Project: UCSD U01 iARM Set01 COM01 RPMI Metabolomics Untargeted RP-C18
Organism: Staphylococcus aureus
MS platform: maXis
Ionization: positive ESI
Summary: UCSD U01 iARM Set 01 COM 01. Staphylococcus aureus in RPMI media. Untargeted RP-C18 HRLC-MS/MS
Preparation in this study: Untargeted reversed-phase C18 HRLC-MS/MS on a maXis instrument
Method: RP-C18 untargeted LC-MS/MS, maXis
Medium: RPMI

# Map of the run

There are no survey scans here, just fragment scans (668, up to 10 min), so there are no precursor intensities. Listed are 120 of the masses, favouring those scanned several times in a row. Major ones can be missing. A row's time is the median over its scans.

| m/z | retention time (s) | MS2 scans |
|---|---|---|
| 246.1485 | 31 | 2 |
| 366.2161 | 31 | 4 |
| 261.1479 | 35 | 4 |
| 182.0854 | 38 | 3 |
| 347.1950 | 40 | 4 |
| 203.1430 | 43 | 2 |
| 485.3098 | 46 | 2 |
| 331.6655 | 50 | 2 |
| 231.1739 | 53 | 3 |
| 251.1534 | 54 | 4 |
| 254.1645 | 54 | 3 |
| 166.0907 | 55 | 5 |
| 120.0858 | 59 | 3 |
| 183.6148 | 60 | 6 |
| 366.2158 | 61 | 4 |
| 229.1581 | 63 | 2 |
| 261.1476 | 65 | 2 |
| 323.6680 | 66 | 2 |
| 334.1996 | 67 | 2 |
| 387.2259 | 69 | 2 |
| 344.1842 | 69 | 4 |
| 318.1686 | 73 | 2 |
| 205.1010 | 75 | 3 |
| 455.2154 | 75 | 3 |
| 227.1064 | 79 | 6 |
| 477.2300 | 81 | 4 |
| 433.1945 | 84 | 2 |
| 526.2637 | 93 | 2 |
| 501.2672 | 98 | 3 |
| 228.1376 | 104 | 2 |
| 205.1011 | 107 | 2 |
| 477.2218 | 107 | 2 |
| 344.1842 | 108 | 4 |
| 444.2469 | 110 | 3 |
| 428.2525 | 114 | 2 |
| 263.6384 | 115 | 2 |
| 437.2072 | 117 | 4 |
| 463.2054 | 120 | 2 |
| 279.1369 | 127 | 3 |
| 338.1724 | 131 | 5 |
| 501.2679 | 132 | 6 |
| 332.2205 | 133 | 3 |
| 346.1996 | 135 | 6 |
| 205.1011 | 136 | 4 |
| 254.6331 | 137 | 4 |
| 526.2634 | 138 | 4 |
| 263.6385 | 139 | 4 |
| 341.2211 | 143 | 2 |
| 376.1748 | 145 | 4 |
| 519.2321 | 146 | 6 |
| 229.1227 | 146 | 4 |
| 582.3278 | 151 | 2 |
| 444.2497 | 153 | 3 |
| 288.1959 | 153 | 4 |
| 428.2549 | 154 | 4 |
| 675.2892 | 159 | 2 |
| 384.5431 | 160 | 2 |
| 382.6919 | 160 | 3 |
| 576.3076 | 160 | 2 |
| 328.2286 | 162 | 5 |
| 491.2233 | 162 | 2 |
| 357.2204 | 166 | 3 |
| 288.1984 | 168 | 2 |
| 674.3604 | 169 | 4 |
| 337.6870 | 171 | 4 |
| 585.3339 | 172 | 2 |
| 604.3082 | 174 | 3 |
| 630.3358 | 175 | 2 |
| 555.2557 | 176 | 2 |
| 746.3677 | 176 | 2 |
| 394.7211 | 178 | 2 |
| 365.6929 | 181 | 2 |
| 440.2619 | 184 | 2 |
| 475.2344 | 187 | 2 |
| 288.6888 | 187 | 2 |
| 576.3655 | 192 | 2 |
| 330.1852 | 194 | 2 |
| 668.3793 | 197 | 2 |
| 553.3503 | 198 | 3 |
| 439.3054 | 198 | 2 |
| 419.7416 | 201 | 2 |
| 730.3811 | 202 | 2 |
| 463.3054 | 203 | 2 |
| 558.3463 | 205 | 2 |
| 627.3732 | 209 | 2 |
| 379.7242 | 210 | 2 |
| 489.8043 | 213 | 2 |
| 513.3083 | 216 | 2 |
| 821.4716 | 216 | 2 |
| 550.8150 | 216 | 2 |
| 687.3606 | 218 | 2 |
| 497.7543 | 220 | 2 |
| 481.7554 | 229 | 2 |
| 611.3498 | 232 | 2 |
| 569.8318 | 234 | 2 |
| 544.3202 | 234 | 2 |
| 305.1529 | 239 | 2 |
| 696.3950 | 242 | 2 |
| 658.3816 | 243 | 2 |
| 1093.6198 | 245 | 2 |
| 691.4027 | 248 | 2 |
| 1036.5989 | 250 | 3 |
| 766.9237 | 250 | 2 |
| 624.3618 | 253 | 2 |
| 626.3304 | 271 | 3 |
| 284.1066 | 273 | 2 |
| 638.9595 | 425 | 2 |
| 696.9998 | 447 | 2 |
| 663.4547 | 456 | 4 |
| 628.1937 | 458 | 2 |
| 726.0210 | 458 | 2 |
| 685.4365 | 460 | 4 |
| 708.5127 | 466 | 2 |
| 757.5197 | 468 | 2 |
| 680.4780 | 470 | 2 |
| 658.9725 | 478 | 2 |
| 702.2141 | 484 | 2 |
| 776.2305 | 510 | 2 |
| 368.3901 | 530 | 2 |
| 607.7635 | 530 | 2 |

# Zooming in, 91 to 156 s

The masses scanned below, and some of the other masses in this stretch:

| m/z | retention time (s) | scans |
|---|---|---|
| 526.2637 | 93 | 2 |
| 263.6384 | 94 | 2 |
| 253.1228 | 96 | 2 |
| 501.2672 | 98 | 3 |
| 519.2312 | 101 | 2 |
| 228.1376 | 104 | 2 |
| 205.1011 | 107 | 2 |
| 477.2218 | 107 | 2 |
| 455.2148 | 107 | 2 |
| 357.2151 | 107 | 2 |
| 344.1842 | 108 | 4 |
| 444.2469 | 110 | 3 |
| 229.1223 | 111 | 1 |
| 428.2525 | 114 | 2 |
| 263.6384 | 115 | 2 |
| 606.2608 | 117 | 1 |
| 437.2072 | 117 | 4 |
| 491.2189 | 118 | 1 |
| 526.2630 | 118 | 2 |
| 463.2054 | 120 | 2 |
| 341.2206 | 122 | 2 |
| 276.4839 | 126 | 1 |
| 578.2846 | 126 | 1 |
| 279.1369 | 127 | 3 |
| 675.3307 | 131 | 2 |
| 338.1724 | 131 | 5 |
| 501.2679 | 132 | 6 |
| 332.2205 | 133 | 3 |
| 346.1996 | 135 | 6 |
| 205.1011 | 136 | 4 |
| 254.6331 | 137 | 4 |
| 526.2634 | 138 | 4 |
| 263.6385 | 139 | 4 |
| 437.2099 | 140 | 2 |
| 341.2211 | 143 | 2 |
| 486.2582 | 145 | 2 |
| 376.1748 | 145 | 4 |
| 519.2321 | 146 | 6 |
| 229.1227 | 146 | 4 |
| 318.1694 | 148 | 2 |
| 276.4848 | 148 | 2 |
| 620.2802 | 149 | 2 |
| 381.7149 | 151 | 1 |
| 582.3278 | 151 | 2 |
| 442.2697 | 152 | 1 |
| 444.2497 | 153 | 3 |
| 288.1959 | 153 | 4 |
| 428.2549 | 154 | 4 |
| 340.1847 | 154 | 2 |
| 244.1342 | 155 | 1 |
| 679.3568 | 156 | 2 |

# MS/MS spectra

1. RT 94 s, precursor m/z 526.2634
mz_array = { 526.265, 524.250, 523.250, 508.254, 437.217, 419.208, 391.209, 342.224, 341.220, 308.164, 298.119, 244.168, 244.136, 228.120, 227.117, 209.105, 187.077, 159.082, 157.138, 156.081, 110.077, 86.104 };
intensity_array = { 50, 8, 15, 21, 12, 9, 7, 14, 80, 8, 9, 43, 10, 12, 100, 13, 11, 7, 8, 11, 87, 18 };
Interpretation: [M+H]+ of C22H35N7O8; a weak lead is CC(C)CC(NC(=O)CNC(=O)C(N)CCC(=O)O)C(=O)NC(Cc1cnc[nH]1)C(=O)NC(C)C(=O)O or something close to it. Likely class: Polypeptides. A better scan would help confirm this.
Chance of each structure for C22H35N7O8 [M+H]+:
CC(C)CC(NC(=O)CNC(=O)C(N)CCC(=O)O)C(=O)NC(Cc1cnc[nH]1)C(=O)NC(C)C(=O)O, p=22%
CCC(C)C(NC(=O)CNC(=O)C(N)CCC(=O)O)C(=O)NC(Cc1cnc[nH]1)C(=O)NC(C)C(=O)O (in silico), p=3%
not listed, p=75%
Peak assignments:
m/z 156.081 C11H10N+
m/z 159.082 C11H11O+
m/z 419.208 C19H27N6O5+ (loss of C3H9NO3)
m/z 437.217 C19H29N6O6+ (loss of C3H7NO2)
m/z 508.254 C22H34N7O7+ (loss of H2O)
m/z 526.265 C22H36N7O8+ precursor

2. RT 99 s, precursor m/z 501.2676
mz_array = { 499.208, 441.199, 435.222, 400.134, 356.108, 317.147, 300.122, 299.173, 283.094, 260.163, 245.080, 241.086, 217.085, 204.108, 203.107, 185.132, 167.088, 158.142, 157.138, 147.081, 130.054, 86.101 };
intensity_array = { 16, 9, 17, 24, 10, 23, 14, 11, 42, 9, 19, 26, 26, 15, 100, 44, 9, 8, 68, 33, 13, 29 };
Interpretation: Likely formula C21H36N6O8 ([M+H]+, ion C21H37N6O8+). Likely class: Polypeptides.
Chance of each structure for C21H36N6O8 [M+H]+:
CC(C)CC(NC(=O)C(C)N)C(=O)NC(CC(N)=O)C(=O)N1CCCC1C(=O)NC(CO)C(=O)O (in silico), p=7%
CCC(C)C(NC(=O)C(C)N)C(=O)NC(CC(N)=O)C(=O)N1CCCC1C(=O)NC(CO)C(=O)O (in silico), p=4%
not listed, p=89%
Peak assignments:
m/z 147.081 C10H11O+
m/z 185.132 C14H17+
m/z 203.107 C13H15O2+
m/z 283.094 C12H15N2O6+
m/z 300.122 C12H18N3O6+
m/z 317.147 C12H21N4O6+ (loss of C9H16N2O2)
m/z 356.108 C14H18N3O8+ (loss of C7H19N3)
m/z 441.199 C19H29N4O8+ (loss of C2H8N2)

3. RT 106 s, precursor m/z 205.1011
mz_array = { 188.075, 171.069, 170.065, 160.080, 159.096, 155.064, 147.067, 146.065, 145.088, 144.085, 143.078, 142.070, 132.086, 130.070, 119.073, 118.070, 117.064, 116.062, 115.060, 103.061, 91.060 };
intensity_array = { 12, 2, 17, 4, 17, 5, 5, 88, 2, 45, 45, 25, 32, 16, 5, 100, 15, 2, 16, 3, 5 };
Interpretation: Level 4: C8H16N2O2S | [M+H]+.
Peak assignments:
m/z 118.070 C5H12NS+ (loss of C3H5NO2)
m/z 130.070 C6H12NS+ (loss of C2H5NO2)
m/z 132.086 C6H14NS+ (loss of C2H3NO2)
m/z 142.070 C7H12NS+ (loss of CH5NO2)
m/z 144.085 C7H14NS+ (loss of CH3NO2)
m/z 146.065 C6H12NOS+ (loss of C2H5NO)
m/z 155.064 C7H11N2S+
m/z 159.096 C7H15N2S+ (loss of CH2O2)
m/z 160.080 C7H14NOS+ (loss of CH3NO)
m/z 170.065 C8H12NOS+ (loss of H2O + NH3)
m/z 188.075 C8H14NO2S+ (loss of NH3)

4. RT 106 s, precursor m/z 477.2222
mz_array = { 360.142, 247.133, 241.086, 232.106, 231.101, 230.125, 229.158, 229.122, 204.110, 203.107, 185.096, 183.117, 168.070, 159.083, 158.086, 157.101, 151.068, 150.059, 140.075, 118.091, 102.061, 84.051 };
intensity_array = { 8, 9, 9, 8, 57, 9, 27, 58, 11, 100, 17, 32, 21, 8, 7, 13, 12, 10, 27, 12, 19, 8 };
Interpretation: Likely formula C19H32N4O10 ([M+H]+, ion C19H33N4O10+). Likely class: Polypeptides.
Chance of each structure for C19H32N4O10 [M+H]+:
CC(C)C(NC(=O)C(CCC(=O)O)NC(=O)C(CCC(=O)O)NC(=O)C(N)C(C)O)C(=O)O (in silico), p=14%
not listed, p=86%
Peak assignments:
m/z 157.101 C12H13+
m/z 183.117 C14H15+
m/z 185.096 C13H13O+
m/z 203.107 C13H15O2+
m/z 229.122 C15H17O2+
m/z 231.101 C14H15O3+
m/z 241.086 C15H13O3+
m/z 247.133 C15H19O3+
m/z 360.142 C14H22N3O8+ (loss of C5H11NO2)

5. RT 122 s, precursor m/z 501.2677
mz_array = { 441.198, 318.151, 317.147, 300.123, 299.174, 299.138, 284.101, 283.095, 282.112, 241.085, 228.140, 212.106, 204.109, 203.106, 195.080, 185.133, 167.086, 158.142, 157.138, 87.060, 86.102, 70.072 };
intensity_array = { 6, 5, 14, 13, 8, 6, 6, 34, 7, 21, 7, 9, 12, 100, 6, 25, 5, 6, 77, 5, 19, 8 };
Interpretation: Likely formula C21H36N6O8 ([M+H]+, ion C21H37N6O8+). Likely class: Polypeptides.
Chance of each structure for C21H36N6O8 [M+H]+:
CC(C)CC(NC(=O)C(C)N)C(=O)NC(CC(N)=O)C(=O)N1CCCC1C(=O)NC(CO)C(=O)O (in silico), p=7%
CCC(C)C(NC(=O)C(C)N)C(=O)NC(CC(N)=O)C(=O)N1CCCC1C(=O)NC(CO)C(=O)O (in silico), p=4%
not listed, p=89%
Peak assignments:
m/z 167.086 C13H11+
m/z 185.133 C14H17+
m/z 195.080 C14H11O+
m/z 228.140 C15H18NO+
m/z 283.095 C12H15N2O6+
m/z 299.138 C12H19N4O5+
m/z 317.147 C12H21N4O6+ (loss of C9H16N2O2)
m/z 441.198 C19H29N4O8+ (loss of C2H8N2)

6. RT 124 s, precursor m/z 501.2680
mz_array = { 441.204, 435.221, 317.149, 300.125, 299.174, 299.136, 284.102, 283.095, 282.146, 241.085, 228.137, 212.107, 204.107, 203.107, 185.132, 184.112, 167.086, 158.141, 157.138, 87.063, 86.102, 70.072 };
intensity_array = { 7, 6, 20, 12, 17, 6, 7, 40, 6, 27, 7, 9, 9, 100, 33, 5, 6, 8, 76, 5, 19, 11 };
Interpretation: Likely formula C21H36N6O8 ([M+H]+, ion C21H37N6O8+).
Chance of each structure for C21H36N6O8 [M+H]+:
CC(C)CC(NC(=O)C(C)N)C(=O)NC(CC(N)=O)C(=O)N1CCCC1C(=O)NC(CO)C(=O)O (in silico), p=7%
CCC(C)C(NC(=O)C(C)N)C(=O)NC(CC(N)=O)C(=O)N1CCCC1C(=O)NC(CO)C(=O)O (in silico), p=4%
not listed, p=89%
Peak assignments:
m/z 167.086 C13H11+
m/z 184.112 C13H14N+
m/z 185.132 C14H17+
m/z 203.107 C13H15O2+
m/z 212.107 C14H14NO+
m/z 228.137 C15H18NO+
m/z 283.095 C12H15N2O6+
m/z 284.102 C10H14N5O5+
m/z 299.136 C12H19N4O5+
m/z 317.149 C12H21N4O6+ (loss of C9H16N2O2)

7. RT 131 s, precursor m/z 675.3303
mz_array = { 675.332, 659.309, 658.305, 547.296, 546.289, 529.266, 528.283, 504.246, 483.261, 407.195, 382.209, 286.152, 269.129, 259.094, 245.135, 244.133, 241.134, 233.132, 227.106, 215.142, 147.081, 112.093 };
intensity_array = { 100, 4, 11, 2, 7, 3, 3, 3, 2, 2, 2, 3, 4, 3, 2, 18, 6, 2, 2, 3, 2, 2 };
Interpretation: Likely formula C27H46N8O12 ([M+H]+, ion C27H47N8O12+). A better scan would help confirm this.
Chance of each structure for C27H46N8O12 [M+H]+:
CC(C)CC(NC(=O)C(CCC(=O)O)NC(=O)C(N)CCCN=C(N)N)C(=O)NC(CCC(=O)O)C(=O)NC(CCC(=O)O)C(=O)O, p=12%
CCC(C)C(NC(=O)C(CCC(=O)O)NC(=O)C(N)CCCNC(=N)N)C(=O)NC(CCC(=O)O)C(=O)NC(CCC(=O)O)C(=O)O (in silico), p=3%
not listed, p=85%
Peak assignments:
m/z 147.081 C10H11O+
m/z 233.132 C18H17+
m/z 241.134 C15H17N2O+
m/z 546.289 C22H40N7O9+ (loss of C5H7NO3)
m/z 658.305 C27H44N7O12+ (loss of NH3)
m/z 675.332 C27H47N8O12+ precursor

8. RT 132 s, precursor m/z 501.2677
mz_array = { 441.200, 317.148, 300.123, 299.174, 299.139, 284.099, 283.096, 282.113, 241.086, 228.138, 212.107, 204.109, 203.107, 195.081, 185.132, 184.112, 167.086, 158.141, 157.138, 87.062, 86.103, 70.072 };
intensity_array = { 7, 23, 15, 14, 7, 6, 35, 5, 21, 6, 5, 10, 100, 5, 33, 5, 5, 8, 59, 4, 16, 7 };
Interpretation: Likely formula C21H36N6O8 ([M+H]+, ion C21H37N6O8+). Likely class: Polypeptides.
Chance of each structure for C21H36N6O8 [M+H]+:
CC(C)CC(NC(=O)C(C)N)C(=O)NC(CC(N)=O)C(=O)N1CCCC1C(=O)NC(CO)C(=O)O (in silico), p=7%
CCC(C)C(NC(=O)C(C)N)C(=O)NC(CC(N)=O)C(=O)N1CCCC1C(=O)NC(CO)C(=O)O (in silico), p=4%
not listed, p=89%
Peak assignments:
m/z 167.086 C13H11+
m/z 184.112 C13H14N+
m/z 185.132 C14H17+
m/z 195.081 C14H11O+
m/z 203.107 C13H15O2+
m/z 212.107 C14H14NO+
m/z 228.138 C15H18NO+
m/z 283.096 C12H15N2O6+
m/z 317.148 C12H21N4O6+ (loss of C9H16N2O2)
m/z 441.200 C19H29N4O8+ (loss of C2H8N2)

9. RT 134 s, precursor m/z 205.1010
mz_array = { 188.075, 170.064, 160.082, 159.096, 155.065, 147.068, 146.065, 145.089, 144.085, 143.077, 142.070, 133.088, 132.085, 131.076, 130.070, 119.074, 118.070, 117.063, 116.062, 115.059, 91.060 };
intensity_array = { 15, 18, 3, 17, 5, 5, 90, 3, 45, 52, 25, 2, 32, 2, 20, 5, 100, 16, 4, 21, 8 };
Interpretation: Formula C8H16N2O2S ([M+H]+), rings plus double bonds: 2. No structure assigned.
Peak assignments:
m/z 115.059 C6H11S+ (loss of C2H6N2O2)
m/z 118.070 C5H12NS+ (loss of C3H5NO2)
m/z 130.070 C6H12NS+ (loss of C2H5NO2)
m/z 132.085 C6H14NS+ (loss of C2H3NO2)
m/z 142.070 C7H12NS+ (loss of CH5NO2)
m/z 144.085 C7H14NS+ (loss of CH3NO2)
m/z 146.065 C6H12NOS+ (loss of C2H5NO)
m/z 155.065 C7H11N2S+
m/z 159.096 C7H15N2S+ (loss of CH2O2)
m/z 170.064 C8H12NOS+ (loss of H2O + NH3)
m/z 188.075 C8H14NO2S+ (loss of NH3)

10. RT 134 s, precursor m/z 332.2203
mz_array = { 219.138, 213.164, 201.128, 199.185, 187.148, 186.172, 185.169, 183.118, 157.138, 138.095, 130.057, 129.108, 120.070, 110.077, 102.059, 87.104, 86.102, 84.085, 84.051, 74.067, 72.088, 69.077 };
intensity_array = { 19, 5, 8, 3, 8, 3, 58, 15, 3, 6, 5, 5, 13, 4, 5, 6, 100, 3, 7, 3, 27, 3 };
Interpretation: Ion formula probably C15H30N3O5+. Much of the strong signal is not assigned to this ion.

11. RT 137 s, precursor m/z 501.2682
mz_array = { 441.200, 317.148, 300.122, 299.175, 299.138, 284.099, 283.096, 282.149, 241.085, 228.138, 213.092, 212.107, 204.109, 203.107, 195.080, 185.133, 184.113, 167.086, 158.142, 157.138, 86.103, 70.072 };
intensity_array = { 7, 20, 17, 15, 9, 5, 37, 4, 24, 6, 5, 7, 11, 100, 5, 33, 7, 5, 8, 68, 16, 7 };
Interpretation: Likely formula C21H36N6O8 ([M+H]+, ion C21H37N6O8+).
Chance of each structure for C21H36N6O8 [M+H]+:
CC(C)CC(NC(=O)C(C)N)C(=O)NC(CC(N)=O)C(=O)N1CCCC1C(=O)NC(CO)C(=O)O (in silico), p=7%
CCC(C)C(NC(=O)C(C)N)C(=O)NC(CC(N)=O)C(=O)N1CCCC1C(=O)NC(CO)C(=O)O (in silico), p=4%
not listed, p=89%
Peak assignments:
m/z 167.086 C13H11+
m/z 184.113 C13H14N+
m/z 185.133 C14H17+
m/z 195.080 C14H11O+
m/z 203.107 C13H15O2+
m/z 212.107 C14H14NO+
m/z 213.092 C14H13O2+
m/z 228.138 C15H18NO+
m/z 282.149 C18H20NO2+
m/z 283.096 C12H15N2O6+
m/z 299.138 C12H19N4O5+
m/z 300.122 C12H18N3O6+
m/z 317.148 C12H21N4O6+ (loss of C9H16N2O2)
m/z 441.200 C19H29N4O8+ (loss of C2H8N2)

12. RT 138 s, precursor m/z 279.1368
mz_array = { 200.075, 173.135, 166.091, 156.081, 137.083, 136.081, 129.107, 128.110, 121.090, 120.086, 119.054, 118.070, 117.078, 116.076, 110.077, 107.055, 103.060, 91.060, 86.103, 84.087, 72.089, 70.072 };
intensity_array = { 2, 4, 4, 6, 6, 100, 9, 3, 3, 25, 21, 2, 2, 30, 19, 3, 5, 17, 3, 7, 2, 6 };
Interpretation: Ion formula probably C14H19N2O4+. The call may need more than this one scan. Much of the strong signal is not assigned to this ion.

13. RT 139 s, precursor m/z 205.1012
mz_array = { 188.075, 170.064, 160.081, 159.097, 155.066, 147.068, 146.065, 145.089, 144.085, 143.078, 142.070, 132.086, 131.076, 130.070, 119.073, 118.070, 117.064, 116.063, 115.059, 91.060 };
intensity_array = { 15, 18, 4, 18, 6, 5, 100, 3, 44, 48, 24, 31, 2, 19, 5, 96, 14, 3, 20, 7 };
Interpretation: Precursor loses NH3 to 188.075, H2O + NH3 to 170.064, CH2O2 to 159.097, C2H5NO2 to 130.070. Formula candidates: C8H17N2O2S+ 0.90. The first would be C8H16N2O2S as [M+H]+. Assuming C8H17N2O2S+: assigned product ions: 188.075 C8H14NO2S+, 170.064 C8H12NOS+, 159.097 C7H15N2S+, 155.066 C7H11N2S+, 146.065 C6H12NOS+, 144.085 C7H14NS+, 142.070 C7H12NS+, 132.086 C6H14NS+, 130.070 C6H12NS+, 118.070 C5H12NS+, 115.059 C6H11S+.

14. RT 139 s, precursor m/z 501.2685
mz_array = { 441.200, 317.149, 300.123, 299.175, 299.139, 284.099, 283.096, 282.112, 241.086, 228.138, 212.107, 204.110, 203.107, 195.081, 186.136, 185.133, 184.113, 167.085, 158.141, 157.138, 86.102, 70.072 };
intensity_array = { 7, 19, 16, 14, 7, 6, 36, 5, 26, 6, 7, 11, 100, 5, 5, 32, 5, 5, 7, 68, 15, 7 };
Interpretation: Likely formula C21H36N6O8 ([M+H]+, ion C21H37N6O8+). Likely class: Polypeptides.
Chance of each structure for C21H36N6O8 [M+H]+:
CC(C)CC(NC(=O)C(C)N)C(=O)NC(CC(N)=O)C(=O)N1CCCC1C(=O)NC(CO)C(=O)O (in silico), p=7%
CCC(C)C(NC(=O)C(C)N)C(=O)NC(CC(N)=O)C(=O)N1CCCC1C(=O)NC(CO)C(=O)O (in silico), p=4%
not listed, p=89%
Peak assignments:
m/z 167.085 C13H11+
m/z 184.113 C13H14N+
m/z 185.133 C14H17+
m/z 195.081 C14H11O+
m/z 203.107 C13H15O2+
m/z 212.107 C14H14NO+
m/z 228.138 C15H18NO+
m/z 283.096 C12H15N2O6+
m/z 317.149 C12H21N4O6+ (loss of C9H16N2O2)
m/z 441.200 C19H29N4O8+ (loss of C2H8N2)

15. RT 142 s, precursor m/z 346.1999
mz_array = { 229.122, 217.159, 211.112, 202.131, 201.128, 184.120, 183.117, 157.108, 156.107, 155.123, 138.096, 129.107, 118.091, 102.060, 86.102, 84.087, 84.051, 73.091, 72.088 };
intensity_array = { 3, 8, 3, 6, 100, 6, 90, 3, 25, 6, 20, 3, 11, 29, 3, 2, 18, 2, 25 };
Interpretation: Ion formula probably C15H28N3O6+. The call may need more than this one scan.
Chance of each structure for C15H27N3O6 [M+H]+:
Leu-Val-Asp, CC(C)CC(N)C(=O)NC(C(=O)NC(CC(=O)O)C(=O)O)C(C)C, p=21%
Ile-Val-Asp, CCC(C)C(N)C(=O)NC(C(=O)NC(CC(=O)O)C(=O)O)C(C)C, p=5%
not listed, p=74%
Peak assignments:
m/z 183.117 C14H15+
m/z 201.128 C14H17O+

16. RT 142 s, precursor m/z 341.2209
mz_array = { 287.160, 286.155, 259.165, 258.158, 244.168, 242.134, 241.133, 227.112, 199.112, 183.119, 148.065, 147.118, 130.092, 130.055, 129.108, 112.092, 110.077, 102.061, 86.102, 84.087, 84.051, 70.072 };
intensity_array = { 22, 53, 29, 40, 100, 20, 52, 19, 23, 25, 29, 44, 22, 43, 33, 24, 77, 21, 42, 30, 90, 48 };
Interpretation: Ion formula probably C16H29N4O4+. A better scan would help confirm this. Much of the strong signal is not assigned to this ion.

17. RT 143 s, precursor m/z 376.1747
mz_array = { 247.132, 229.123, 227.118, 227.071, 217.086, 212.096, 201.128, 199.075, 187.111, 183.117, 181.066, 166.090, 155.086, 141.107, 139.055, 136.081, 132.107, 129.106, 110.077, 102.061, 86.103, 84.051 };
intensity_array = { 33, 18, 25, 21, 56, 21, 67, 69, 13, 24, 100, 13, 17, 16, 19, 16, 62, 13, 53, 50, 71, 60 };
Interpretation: Precursor loses C5H7NO3 to 247.132.

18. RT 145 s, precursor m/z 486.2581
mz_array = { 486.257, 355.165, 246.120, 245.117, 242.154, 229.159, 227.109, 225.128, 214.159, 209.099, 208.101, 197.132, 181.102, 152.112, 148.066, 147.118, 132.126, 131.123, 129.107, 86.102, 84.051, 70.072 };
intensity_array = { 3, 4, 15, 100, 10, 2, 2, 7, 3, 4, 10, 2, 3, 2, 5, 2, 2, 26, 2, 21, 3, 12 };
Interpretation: Ion formula probably C21H36N5O8+.
Peak assignments:
m/z 225.128 C16H17O+
m/z 242.154 C16H20NO+
m/z 245.117 C15H17O3+
m/z 486.257 C21H36N5O8+ precursor

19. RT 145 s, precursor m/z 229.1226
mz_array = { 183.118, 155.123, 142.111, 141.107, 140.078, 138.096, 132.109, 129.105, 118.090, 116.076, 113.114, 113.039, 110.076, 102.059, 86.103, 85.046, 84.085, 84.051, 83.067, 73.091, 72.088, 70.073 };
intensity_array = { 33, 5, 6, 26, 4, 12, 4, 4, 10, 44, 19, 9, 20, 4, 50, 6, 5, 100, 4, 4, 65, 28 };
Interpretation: Precursor loses CH2O2 to 183.118.

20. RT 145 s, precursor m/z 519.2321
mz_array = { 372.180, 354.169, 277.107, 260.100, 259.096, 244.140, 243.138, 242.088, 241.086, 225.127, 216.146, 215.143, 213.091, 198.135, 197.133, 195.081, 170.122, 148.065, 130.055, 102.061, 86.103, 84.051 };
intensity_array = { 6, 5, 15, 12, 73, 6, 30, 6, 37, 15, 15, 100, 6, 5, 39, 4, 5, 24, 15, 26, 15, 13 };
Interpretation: Likely formula C21H34N4O11 ([M+H]+, ion C21H35N4O11+). Likely class: Polypeptides.
Chance of each structure for C21H34N4O11 [M+H]+:
CC(C)CC(NC(=O)C(N)CCC(=O)O)C(=O)NC(CCC(=O)O)C(=O)NC(CCC(=O)O)C(=O)O (in silico), p=15%
not listed, p=85%
Peak assignments:
m/z 197.133 C15H17+
m/z 213.091 C14H13O2+
m/z 215.143 C15H19O+
m/z 225.127 C16H17O+
m/z 241.086 C15H13O3+
m/z 243.138 C16H19O2+

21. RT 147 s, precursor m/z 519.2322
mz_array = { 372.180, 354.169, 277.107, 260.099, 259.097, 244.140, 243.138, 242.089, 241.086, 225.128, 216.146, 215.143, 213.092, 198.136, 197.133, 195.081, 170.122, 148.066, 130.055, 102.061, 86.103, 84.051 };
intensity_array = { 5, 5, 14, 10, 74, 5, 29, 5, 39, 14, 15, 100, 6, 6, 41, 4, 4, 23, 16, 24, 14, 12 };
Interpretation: Likely formula C21H34N4O11 ([M+H]+, ion C21H35N4O11+). Likely class: Polypeptides.
Chance of each structure for C21H34N4O11 [M+H]+:
CC(C)CC(NC(=O)C(N)CCC(=O)O)C(=O)NC(CCC(=O)O)C(=O)NC(CCC(=O)O)C(=O)O (in silico), p=15%
not listed, p=85%
Peak assignments:
m/z 195.081 C14H11O+
m/z 197.133 C15H17+
m/z 213.092 C14H13O2+
m/z 215.143 C15H19O+
m/z 225.128 C16H17O+
m/z 241.086 C15H13O3+
m/z 243.138 C16H19O2+

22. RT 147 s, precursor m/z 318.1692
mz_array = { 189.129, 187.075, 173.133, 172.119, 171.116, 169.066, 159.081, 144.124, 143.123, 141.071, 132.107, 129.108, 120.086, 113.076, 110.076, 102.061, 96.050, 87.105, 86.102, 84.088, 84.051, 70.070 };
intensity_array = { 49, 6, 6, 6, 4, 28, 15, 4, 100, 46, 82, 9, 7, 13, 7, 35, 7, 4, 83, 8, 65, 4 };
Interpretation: Ion formula probably C13H24N3O6+. The call may need more than this one scan. Much of the strong signal is not assigned to this ion.

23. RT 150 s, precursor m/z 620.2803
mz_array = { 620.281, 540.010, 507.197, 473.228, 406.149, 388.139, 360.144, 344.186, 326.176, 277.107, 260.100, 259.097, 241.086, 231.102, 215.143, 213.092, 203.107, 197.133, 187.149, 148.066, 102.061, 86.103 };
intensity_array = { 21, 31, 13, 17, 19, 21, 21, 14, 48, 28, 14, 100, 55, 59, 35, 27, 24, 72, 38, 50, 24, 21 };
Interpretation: Likely formula C25H41N5O13 ([M+H]+, ion C25H42N5O13+). Likely class: Polypeptides.
Peak assignments:
m/z 187.149 C14H19+
m/z 197.133 C15H17+
m/z 203.107 C13H15O2+
m/z 213.092 C14H13O2+
m/z 215.143 C15H19O+
m/z 231.102 C14H15O3+
m/z 241.086 C15H13O3+
m/z 326.176 C20H24NO3+
m/z 344.186 C20H26NO4+
m/z 360.144 C14H22N3O8+
m/z 388.139 C15H22N3O9+
m/z 406.149 C15H24N3O10+
m/z 620.281 C25H42N5O13+ precursor

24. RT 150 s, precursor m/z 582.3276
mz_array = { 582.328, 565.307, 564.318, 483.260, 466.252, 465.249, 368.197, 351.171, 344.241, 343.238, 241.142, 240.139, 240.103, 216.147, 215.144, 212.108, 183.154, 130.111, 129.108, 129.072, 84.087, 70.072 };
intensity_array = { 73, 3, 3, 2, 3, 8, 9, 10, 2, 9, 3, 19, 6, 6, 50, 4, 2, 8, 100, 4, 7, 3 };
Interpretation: Likely formula C26H43N7O8 ([M+H]+, ion C26H44N7O8+).

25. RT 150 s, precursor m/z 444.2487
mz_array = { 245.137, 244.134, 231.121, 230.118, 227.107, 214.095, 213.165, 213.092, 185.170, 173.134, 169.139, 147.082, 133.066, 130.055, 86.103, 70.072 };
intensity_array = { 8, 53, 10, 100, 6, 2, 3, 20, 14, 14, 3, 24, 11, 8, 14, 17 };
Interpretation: Likely formula C19H33N5O7 ([M+H]+, ion C19H34N5O7+). A better scan would help confirm this.
Chance of each structure for C19H33N5O7 [M+H]+:
CCC(C)C(NC(=O)C(N)CO)C(=O)N1CCCC1C(=O)NC(CCC(N)=O)C(=O)O (in silico), p=9%
CC(C)CC(NC(=O)C(N)CO)C(=O)N1CCCC1C(=O)NC(CCC(N)=O)C(=O)O (in silico), p=5%
not listed, p=86%
Peak assignments:
m/z 133.066 C9H9O+
m/z 147.082 C10H11O+
m/z 173.134 C13H17+
m/z 213.092 C14H13O2+
m/z 227.107 C15H15O2+
m/z 230.118 C14H16NO2+
m/z 244.134 C15H18NO2+

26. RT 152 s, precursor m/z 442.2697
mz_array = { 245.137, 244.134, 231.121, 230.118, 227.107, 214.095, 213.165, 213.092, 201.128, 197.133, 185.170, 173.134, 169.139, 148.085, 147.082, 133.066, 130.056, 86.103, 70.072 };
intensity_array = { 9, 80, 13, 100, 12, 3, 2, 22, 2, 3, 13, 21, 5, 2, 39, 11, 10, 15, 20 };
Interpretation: Likely formula C20H35N5O6 ([M+H]+, ion C20H36N5O6+). A better scan would help confirm this.
Chance of each structure for C20H35N5O6 [M+H]+:
CCC(C)C(N)C(=O)NC(C(=O)N1CCCC1C(=O)NC(CC(N)=O)C(=O)O)C(C)C (in silico), p=7%
CC(C)CC(N)C(=O)NC(C(=O)N1CCCC1C(=O)NC(CC(N)=O)C(=O)O)C(C)C (in silico), p=3%
not listed, p=90%
Peak assignments:
m/z 133.066 C9H9O+
m/z 147.082 C10H11O+
m/z 173.134 C13H17+
m/z 213.092 C14H13O2+
m/z 227.107 C15H15O2+
m/z 230.118 C14H16NO2+

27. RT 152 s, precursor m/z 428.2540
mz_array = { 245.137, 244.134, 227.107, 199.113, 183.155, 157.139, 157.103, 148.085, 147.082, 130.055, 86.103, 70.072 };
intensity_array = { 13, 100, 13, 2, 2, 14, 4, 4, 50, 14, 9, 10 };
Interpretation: Ion formula probably C19H34N5O6+. A better scan would help confirm this. Much of the strong signal is not assigned to this ion.

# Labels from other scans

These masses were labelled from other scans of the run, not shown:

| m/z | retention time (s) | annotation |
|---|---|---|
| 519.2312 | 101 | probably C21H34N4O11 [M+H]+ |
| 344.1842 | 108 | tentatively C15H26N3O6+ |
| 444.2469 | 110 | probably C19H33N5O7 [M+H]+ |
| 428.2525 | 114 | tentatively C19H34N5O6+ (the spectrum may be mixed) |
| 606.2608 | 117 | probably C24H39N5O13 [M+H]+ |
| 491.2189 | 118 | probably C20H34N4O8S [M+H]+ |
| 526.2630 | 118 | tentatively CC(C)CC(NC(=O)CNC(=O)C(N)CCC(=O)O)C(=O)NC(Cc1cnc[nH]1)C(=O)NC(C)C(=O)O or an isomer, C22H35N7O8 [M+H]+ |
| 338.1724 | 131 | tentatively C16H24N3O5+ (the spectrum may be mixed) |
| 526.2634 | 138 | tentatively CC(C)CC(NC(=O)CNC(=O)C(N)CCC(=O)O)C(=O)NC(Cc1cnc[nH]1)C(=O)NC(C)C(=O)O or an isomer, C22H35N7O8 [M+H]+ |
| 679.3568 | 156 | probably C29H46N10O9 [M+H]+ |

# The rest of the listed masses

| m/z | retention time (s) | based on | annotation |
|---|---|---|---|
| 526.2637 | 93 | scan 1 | tentatively CC(C)CC(NC(=O)CNC(=O)C(N)CCC(=O)O)C(=O)NC(Cc1cnc[nH]1)C(=O)NC(C)C(=O)O or an isomer, C22H35N7O8 [M+H]+ |
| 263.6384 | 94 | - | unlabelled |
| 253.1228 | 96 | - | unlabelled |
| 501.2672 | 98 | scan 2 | probably C21H36N6O8 [M+H]+ |
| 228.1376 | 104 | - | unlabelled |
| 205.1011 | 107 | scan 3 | probably C8H16N2O2S [M+H]+ |
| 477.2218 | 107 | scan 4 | probably C19H32N4O10 [M+H]+ |
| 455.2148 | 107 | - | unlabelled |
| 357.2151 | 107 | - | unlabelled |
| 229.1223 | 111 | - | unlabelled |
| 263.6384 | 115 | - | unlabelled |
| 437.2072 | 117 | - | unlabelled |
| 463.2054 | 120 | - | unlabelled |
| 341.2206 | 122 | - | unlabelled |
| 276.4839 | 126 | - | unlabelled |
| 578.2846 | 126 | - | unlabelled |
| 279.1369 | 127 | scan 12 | tentatively C14H19N2O4+ (the spectrum may be mixed) |
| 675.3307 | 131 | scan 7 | probably C27H46N8O12 [M+H]+ |
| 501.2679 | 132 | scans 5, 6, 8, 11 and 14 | probably C21H36N6O8 [M+H]+ |
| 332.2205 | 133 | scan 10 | tentatively C15H30N3O5+ (the spectrum may be mixed) |
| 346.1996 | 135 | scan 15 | tentatively C15H28N3O6+ |
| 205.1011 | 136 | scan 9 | probably C8H16N2O2S [M+H]+ |
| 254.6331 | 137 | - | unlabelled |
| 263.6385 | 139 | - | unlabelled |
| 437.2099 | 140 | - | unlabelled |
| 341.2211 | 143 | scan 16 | tentatively C16H29N4O4+ (the spectrum may be mixed) |
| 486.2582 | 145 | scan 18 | tentatively C21H36N5O8+ |
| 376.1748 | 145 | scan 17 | unlabelled |
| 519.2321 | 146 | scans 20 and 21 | probably C21H34N4O11 [M+H]+ |
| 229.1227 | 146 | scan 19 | unlabelled |
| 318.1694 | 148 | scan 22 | tentatively C13H24N3O6+ (the spectrum may be mixed) |
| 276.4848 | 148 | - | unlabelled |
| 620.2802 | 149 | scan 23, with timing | probably C25H41N5O13 [M+H]+, though it may just be [M+K]+ of the molecule that gives 582.3278 (C26H43N7O8) |
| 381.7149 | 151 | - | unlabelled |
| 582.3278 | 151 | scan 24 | probably C26H43N7O8 [M+H]+ |
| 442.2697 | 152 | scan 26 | probably C20H35N5O6 [M+H]+ |
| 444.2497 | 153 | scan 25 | probably C19H33N5O7 [M+H]+ |
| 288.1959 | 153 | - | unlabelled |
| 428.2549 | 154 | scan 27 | tentatively C19H34N5O6+ (the spectrum may be mixed) |
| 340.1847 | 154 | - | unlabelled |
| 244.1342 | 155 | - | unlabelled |